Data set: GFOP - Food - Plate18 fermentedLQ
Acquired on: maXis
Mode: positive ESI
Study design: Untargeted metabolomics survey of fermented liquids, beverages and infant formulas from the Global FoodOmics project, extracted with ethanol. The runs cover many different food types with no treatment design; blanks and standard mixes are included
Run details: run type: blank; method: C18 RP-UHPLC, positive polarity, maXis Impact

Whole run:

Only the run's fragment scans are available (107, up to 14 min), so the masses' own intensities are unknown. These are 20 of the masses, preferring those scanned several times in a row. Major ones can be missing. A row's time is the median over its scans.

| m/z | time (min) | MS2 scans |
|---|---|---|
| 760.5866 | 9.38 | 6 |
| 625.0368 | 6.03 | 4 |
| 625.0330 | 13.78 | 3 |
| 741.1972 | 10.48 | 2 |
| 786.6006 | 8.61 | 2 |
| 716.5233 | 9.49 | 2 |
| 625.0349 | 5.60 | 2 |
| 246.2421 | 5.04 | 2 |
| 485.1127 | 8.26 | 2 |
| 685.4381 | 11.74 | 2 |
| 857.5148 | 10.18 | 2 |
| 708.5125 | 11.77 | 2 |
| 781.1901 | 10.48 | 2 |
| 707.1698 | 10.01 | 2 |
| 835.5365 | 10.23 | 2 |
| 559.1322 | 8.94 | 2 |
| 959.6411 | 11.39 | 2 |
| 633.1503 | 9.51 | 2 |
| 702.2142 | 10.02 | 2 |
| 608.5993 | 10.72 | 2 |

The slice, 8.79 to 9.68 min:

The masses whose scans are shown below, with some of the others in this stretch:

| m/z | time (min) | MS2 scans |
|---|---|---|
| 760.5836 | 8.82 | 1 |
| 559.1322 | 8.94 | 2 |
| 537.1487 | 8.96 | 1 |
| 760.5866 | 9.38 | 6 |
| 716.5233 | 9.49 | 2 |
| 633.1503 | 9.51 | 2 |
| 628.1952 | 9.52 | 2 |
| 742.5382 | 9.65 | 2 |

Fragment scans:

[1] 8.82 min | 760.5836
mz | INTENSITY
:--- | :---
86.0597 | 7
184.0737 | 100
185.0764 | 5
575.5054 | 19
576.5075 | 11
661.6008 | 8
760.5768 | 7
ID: PC 34:1, C42H82NO8P, [M+H]+; phosphatidylcholine by its class-specific fragments.
Fragment ions:
- m/z 86.0597 C4H8NO+
- m/z 184.0737 C5H15NO4P+
- m/z 575.5054 C37H67O4+
- m/z 576.5075 C37H68O4+•
- m/z 760.5768 C42H83NO8P+ (precursor)

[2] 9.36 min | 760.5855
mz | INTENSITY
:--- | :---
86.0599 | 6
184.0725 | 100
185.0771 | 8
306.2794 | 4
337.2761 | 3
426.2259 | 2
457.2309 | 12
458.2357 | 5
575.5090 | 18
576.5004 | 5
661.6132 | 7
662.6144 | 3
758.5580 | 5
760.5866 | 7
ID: PC 34:1, C42H82NO8P, [M+H]+; phosphatidylcholine by its class-specific fragments.
Fragment ions:
- m/z 86.0599 C4H8NO+
- m/z 184.0725 C5H15NO4P+
- m/z 576.5004 C36H66NO4+
- m/z 760.5866 C42H83NO8P+ (precursor)

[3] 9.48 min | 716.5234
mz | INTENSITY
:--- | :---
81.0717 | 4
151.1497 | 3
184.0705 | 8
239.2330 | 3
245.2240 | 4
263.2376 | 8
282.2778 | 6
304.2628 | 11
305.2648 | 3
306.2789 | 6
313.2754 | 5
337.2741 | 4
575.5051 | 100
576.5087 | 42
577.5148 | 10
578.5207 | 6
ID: Composition C39H75NO8P+; not identified further. Confidence 1.00. Likely class: Glycerophospholipids.
Fragment ions:
- m/z 263.2376 C18H31O+
- m/z 282.2778 C18H36NO+
- m/z 304.2628 C20H34NO+
- m/z 306.2789 C20H36NO+
- m/z 313.2754 C19H37O3+
- m/z 337.2741 C21H37O3+
- m/z 575.5051 C37H67O4+

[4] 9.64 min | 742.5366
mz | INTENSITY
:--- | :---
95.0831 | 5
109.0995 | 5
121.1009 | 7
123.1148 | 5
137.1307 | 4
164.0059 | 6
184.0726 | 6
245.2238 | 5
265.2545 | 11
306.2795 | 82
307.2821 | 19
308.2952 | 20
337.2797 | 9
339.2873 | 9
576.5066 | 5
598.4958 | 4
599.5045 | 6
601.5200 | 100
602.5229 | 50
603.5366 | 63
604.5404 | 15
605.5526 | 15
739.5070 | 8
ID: Composition C41H77NO8P+; not identified further. Confidence 0.99. Likely class: Glycerophospholipids.
Fragment ions:
- m/z 121.1009 C9H13+
- m/z 184.0726 C5H15NO4P+
- m/z 306.2795 C20H36NO+
- m/z 308.2952 C20H38NO+
- m/z 339.2873 C21H39O3+
- m/z 598.4958 C35H69NO4P+
- m/z 599.5045 C39H67O4+
- m/z 601.5200 C39H69O4+
- m/z 603.5366 C39H71O4+
- m/z 605.5526 C39H73O4+

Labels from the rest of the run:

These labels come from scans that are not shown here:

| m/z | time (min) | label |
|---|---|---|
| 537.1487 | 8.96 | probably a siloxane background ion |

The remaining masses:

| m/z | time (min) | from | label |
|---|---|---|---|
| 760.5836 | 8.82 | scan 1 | PC 34:1, C42H82NO8P [M+H]+ |
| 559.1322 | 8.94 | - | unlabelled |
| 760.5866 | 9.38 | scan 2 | PC 34:1, C42H82NO8P [M+H]+ |
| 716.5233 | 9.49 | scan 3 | C39H75NO8P+ |
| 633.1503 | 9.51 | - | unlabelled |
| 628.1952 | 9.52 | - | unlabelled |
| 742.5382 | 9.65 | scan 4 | C41H77NO8P+ |